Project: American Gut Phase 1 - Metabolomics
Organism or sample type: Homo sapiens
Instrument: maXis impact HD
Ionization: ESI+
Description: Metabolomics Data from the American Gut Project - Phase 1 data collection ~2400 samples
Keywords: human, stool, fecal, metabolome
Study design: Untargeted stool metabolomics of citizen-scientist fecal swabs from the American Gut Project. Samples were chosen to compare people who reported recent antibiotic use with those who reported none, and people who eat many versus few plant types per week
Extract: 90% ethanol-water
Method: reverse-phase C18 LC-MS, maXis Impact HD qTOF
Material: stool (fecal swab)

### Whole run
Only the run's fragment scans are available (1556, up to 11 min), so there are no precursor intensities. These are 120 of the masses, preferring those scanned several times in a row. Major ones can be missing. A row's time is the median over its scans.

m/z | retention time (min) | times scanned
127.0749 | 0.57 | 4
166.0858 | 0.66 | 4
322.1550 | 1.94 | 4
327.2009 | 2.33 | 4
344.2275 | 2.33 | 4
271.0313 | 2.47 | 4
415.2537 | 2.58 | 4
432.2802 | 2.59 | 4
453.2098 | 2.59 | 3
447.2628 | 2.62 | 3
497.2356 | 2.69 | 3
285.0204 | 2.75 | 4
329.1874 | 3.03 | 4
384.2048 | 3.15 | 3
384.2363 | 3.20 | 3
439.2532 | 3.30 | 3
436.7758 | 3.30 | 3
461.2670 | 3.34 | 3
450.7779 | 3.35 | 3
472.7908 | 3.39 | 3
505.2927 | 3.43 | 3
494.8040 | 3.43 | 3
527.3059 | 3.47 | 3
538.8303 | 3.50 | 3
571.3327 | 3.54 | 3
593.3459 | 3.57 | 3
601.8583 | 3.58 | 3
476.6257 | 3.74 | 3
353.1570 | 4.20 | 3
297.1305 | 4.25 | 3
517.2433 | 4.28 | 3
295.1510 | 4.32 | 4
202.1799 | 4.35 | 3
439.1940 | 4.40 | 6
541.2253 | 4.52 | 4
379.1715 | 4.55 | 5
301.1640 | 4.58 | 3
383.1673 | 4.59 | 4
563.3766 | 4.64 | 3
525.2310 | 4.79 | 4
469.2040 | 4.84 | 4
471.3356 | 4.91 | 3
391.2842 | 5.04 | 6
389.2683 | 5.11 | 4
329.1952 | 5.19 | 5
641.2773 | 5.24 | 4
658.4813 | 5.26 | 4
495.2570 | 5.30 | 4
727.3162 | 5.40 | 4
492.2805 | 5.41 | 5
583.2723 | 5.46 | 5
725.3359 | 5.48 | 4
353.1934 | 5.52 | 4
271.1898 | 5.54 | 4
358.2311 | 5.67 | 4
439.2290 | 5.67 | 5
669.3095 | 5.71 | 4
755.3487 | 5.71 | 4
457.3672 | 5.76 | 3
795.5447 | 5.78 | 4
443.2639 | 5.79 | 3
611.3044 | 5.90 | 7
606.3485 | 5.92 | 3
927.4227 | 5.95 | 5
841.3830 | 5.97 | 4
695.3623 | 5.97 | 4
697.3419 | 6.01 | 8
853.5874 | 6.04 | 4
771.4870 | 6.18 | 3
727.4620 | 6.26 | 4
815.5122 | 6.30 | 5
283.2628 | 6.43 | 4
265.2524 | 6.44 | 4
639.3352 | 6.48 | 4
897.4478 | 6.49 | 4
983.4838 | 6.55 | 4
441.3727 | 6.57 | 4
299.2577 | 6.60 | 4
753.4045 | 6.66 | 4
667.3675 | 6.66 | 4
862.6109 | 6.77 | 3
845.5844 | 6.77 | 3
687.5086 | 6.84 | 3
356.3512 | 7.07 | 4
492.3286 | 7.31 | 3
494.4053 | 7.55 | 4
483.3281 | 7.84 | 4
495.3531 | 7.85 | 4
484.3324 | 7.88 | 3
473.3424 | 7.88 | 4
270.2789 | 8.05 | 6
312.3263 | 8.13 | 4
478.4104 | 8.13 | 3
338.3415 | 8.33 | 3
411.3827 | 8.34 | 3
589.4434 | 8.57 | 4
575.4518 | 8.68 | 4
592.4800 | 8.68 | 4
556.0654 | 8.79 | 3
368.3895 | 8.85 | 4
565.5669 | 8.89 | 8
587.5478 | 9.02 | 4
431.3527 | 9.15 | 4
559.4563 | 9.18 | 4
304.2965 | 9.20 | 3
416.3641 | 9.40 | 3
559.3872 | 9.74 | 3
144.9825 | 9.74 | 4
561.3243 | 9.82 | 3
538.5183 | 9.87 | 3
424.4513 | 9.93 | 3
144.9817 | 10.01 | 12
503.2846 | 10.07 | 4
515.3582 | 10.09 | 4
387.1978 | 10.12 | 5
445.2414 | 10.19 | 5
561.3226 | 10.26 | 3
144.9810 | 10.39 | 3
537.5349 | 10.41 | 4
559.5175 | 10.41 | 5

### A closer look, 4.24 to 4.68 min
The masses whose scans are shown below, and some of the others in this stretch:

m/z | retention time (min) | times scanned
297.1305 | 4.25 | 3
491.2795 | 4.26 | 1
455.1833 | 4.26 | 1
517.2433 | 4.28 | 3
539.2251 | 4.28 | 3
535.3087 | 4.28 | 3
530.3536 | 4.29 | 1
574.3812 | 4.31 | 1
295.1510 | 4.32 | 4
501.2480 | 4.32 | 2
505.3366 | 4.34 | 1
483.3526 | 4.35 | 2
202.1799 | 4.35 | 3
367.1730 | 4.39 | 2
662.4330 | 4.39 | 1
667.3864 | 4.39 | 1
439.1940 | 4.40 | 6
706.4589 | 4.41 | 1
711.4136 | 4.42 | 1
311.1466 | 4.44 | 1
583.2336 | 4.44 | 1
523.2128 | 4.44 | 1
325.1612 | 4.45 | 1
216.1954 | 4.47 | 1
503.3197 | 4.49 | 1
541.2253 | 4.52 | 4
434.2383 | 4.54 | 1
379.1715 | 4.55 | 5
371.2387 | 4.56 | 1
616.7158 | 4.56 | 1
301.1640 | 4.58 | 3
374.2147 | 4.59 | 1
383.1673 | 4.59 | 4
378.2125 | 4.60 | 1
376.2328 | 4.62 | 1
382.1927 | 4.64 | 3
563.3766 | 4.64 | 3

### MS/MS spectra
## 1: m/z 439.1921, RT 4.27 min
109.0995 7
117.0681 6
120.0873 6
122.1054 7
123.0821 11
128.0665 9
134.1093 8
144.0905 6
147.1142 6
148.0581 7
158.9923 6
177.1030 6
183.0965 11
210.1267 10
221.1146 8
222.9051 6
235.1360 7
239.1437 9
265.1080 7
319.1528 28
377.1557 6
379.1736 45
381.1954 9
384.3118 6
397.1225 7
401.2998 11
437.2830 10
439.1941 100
Ion formula probably C20H32NaO9+. This scan alone may not settle the call.

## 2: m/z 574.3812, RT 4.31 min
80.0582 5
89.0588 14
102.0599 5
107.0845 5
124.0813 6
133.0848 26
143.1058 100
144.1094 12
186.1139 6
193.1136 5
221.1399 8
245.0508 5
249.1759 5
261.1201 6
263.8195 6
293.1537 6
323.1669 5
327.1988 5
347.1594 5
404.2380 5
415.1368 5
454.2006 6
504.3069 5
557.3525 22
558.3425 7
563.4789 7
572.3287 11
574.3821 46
Ion formula probably C26H56NO12+.
Peak formulas, by exact mass: 574.3821 C26H56NO12+ (precursor); 557.3525 C26H53O12+; 327.1988 C14H31O8+; 293.1537 C20H21O2+; 245.0508 C6H13O10+; 143.1058 C8H15O2+; 133.0848 C6H13O3+; 107.0845 C8H11+; 89.0588 C4H9O2+

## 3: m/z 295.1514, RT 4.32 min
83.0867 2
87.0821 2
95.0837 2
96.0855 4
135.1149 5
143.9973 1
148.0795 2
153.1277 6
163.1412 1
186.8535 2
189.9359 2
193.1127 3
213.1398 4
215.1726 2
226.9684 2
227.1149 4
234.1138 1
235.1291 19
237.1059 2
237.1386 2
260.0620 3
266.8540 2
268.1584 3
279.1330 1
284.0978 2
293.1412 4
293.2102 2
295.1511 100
Ion formula probably C14H24NaO5+.

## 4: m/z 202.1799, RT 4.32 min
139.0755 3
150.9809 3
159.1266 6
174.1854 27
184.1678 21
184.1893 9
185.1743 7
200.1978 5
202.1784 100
C11H24NO2+; most likely C11H23NO2 as [M+H]+. No structure assigned.

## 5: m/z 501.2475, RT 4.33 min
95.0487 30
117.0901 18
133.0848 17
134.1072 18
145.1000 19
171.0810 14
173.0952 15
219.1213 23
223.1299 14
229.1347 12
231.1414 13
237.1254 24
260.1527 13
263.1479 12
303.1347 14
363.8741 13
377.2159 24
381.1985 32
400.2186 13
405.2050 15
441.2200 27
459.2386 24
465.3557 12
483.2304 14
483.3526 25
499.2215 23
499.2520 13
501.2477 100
Ion formula probably C28H37O8+. This scan alone may not settle the call.

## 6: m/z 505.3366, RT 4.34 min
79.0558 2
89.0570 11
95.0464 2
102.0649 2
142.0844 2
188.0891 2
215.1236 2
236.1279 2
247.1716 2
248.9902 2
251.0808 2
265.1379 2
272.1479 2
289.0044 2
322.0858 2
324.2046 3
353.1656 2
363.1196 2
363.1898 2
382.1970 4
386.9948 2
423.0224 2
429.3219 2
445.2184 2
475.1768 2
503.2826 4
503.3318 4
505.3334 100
Ion formula probably C24H50NaO9+. This ion alone may not settle the call.

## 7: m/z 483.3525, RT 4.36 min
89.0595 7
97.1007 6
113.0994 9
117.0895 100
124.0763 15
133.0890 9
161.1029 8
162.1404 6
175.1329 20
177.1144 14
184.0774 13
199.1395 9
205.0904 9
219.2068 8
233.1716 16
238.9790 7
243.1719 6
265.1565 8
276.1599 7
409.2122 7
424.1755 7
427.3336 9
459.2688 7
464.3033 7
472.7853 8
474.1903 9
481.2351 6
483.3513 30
The ion is C24H51O9+. Much of the strong signal is not assigned to this ion.

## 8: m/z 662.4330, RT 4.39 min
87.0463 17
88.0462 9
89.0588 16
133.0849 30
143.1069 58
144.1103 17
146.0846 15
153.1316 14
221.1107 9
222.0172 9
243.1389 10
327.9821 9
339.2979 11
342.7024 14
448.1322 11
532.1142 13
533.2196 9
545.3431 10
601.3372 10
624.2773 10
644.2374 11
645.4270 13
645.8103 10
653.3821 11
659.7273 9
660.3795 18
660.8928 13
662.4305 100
The ion is C30H64NO14+. This scan alone may not settle the call.

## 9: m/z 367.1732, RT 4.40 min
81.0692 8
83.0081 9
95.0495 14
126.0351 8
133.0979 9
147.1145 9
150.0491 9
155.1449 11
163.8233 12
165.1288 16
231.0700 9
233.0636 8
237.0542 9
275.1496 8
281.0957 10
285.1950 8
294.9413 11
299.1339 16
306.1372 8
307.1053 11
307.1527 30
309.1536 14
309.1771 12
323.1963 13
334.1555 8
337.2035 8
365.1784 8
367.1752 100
Neutral losses: C2H4O2 to 307.1527. Fragments with one fitting formula: 95.0495 C6H7O+, 81.0692 C6H9+. No formula scored well. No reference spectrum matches.

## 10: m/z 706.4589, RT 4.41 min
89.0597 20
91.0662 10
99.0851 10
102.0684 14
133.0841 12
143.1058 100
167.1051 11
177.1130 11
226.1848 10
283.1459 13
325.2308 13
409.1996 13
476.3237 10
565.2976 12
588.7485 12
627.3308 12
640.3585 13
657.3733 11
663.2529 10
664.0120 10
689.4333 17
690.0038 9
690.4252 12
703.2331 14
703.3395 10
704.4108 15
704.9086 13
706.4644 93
Neutral losses: NH3 to 689.4333. Fragments with one fitting formula: 89.0597 C4H9O2+. Commonly read as 89.0597 (polyethylene glycol unit), though other structures fit. No formula scored well. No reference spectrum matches.

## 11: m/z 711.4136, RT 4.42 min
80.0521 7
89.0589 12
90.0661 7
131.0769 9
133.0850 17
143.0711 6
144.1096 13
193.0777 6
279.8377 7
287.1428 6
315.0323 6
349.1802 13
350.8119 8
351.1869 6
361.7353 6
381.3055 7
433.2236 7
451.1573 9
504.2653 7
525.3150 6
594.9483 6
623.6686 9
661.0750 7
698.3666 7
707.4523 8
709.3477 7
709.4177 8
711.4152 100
Ion formula probably C32H64NaO15+. This ion alone may not settle the call.

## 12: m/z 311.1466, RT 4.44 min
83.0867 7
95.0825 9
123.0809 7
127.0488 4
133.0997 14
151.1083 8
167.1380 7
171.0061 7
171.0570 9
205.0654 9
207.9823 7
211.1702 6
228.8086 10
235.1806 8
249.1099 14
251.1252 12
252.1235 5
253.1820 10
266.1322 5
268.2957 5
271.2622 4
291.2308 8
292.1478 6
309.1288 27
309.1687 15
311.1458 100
Ion formula probably C14H24NaO6+.

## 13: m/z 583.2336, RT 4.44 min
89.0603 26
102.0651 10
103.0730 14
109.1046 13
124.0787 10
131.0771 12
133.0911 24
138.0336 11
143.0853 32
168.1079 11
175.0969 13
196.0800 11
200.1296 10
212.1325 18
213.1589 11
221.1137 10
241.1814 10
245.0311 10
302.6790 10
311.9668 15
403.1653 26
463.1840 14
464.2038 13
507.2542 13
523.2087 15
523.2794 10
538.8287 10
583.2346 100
Ion formula probably C26H40NaO13+. This scan alone may not settle the call.

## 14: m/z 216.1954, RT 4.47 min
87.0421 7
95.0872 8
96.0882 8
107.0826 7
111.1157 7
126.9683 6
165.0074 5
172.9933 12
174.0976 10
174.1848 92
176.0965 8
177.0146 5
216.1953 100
Ion formula probably C12H26NO2+.
Peak formulas, by exact mass: 216.1953 C12H26NO2+ (precursor); 174.1848 C10H24NO+; 111.1157 C8H15+
Chance of each structure for C12H25NO2 [M+H]+: 10% 4-(hexylamino)butyl acetate, CCCCCCNCCCCOC(C)=O; 90% something else

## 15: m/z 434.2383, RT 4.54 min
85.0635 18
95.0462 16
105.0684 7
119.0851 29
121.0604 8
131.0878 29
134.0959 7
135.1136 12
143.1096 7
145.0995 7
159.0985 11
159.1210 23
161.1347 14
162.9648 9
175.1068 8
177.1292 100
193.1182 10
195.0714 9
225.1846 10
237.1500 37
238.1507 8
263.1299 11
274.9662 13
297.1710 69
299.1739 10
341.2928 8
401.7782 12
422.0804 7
Ion formula probably C20H36NO9+. Much of the strong signal is not assigned to this ion.

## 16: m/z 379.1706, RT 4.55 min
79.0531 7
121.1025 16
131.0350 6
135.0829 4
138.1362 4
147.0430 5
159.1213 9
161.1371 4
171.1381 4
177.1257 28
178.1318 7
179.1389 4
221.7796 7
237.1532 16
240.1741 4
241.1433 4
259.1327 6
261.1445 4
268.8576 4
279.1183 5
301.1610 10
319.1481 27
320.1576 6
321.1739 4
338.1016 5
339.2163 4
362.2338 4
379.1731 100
The ion is C18H28NaO7+. This scan alone may not settle the call.

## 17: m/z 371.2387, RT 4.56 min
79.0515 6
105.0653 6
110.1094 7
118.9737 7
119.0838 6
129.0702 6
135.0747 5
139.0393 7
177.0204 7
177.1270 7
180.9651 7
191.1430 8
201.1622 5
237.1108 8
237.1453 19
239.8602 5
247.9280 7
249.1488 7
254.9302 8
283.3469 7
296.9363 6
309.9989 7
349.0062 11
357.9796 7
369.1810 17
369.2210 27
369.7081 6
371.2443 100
Fragments with one fitting formula: 139.0393 C7H7O3+, 129.0702 C10H9+, 105.0653 C3H9N2O2+. No formula scored well. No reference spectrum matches.

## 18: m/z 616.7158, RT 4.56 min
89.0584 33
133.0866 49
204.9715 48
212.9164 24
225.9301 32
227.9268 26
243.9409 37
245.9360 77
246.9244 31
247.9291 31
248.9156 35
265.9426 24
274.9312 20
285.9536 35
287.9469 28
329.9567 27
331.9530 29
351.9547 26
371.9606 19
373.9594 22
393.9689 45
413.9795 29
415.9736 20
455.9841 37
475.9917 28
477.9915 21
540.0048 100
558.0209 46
Likely inorganic or metal-containing ion.

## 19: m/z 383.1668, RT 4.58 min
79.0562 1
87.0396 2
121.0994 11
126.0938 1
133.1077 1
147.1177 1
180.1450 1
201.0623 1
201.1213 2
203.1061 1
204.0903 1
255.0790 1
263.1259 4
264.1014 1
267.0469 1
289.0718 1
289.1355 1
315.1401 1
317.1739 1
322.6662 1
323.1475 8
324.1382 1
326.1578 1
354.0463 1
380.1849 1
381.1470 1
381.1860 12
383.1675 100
Ion formula probably C17H28NaO8+. This scan alone may not settle the call.
Peak formulas, by exact mass: 383.1675 C17H28NaO8+ (precursor); 315.1401 C13H24NaO7+; 267.0469 C10H12NaO7+; 203.1061 C13H15O2+

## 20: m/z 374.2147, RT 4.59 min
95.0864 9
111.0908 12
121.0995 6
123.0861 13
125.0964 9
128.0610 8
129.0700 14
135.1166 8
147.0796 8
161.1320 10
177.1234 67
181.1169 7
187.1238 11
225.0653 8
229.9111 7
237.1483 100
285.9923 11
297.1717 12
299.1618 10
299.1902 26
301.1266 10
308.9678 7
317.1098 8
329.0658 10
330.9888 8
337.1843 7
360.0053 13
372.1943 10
The ion is C18H32NO7+. This scan alone may not settle the call. Much of the strong signal is not assigned to this ion.

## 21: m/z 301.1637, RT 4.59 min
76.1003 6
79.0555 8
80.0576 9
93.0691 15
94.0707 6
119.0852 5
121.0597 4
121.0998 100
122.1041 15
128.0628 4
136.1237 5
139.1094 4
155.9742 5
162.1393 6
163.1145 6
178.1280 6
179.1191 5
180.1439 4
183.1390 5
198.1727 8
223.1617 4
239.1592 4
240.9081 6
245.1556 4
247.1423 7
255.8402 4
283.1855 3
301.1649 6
Ion formula probably C15H25O6+.

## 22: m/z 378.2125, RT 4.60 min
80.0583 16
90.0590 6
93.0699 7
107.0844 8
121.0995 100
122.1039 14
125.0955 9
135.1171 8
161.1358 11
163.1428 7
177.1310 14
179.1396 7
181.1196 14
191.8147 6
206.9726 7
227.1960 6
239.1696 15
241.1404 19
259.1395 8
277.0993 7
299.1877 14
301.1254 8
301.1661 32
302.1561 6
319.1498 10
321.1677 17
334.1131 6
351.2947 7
Ion formula probably C17H32NO8+. Much of the strong signal is not assigned to this ion.

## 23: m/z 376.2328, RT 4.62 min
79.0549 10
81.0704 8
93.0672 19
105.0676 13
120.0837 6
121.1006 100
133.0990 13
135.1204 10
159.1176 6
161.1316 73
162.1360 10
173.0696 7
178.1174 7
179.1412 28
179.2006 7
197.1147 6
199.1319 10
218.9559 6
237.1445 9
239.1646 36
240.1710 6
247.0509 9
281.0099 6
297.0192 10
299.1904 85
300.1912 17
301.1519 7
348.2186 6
C18H34NO7+; most likely C18H30O7 as [M+NH4]+. No structure assigned. This scan alone may not settle the call.
Peak formulas, by exact mass: 239.1646 C14H23O3+; 199.1319 C11H19O3+; 161.1316 C12H17+; 121.1006 C9H13+; 81.0704 C6H9+; 79.0549 C6H7+

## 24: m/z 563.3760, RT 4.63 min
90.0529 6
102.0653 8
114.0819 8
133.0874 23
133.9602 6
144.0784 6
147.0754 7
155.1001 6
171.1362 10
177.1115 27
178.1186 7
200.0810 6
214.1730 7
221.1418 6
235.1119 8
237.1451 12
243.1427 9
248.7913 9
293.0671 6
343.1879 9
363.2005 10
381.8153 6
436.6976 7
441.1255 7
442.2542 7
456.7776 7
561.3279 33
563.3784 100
Ion formula probably C27H56NaO10+. This ion alone may not settle the call.

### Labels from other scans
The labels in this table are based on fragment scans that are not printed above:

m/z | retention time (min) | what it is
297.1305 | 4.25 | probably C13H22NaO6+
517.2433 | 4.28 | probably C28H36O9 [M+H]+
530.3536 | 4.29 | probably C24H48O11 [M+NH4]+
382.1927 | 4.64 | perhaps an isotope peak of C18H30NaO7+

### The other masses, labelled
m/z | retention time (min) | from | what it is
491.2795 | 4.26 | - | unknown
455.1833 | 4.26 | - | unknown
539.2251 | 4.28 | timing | probably [M+Na]+ of the molecule that gives 517.2433 (C28H36O9)
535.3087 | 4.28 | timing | probably [M+Na]+ of the molecule that gives 530.3536 (C24H48O11)
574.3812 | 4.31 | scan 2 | tentatively C26H56NO12+
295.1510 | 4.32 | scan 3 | tentatively C14H24NaO5+
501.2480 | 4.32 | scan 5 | tentatively C28H37O8+
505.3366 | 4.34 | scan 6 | tentatively C24H50NaO9+
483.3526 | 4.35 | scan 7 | probably C24H51O9+ (the spectrum may be mixed)
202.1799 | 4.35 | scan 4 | probably C11H23NO2 [M+H]+
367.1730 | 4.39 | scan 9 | unknown
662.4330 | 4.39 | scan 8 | probably C30H64NO14+
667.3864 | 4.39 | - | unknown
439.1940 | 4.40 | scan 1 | tentatively C20H32NaO9+
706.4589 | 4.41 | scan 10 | unknown
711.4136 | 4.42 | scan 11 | tentatively C32H64NaO15+
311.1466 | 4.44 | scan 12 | tentatively C14H24NaO6+
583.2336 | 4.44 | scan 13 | tentatively C26H40NaO13+
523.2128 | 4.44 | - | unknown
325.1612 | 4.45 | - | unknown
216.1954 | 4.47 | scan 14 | tentatively C12H26NO2+
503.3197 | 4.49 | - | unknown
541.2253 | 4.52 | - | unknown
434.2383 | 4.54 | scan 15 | tentatively C20H36NO9+ (the spectrum may be mixed)
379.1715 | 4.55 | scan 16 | probably C18H28NaO7+
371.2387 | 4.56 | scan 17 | unknown
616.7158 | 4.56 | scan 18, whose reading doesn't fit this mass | unknown
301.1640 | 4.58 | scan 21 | tentatively C15H25O6+
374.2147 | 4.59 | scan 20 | probably C18H32NO7+ (the spectrum may be mixed)
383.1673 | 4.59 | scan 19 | tentatively C17H28NaO8+
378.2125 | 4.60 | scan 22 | tentatively C17H32NO8+ (the spectrum may be mixed)
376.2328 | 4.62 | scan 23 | probably C18H30O7 [M+NH4]+
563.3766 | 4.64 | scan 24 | tentatively C27H56NaO10+

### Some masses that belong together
- At 4.28 min, 2 masses probably come from one molecule, C28H36O9: 517.2433 [M+H]+ and 539.2251 [M+Na]+.
- At 4.29 min, 2 masses probably come from one molecule, C24H48O11: 530.3536 [M+NH4]+ and 535.3087 [M+Na]+.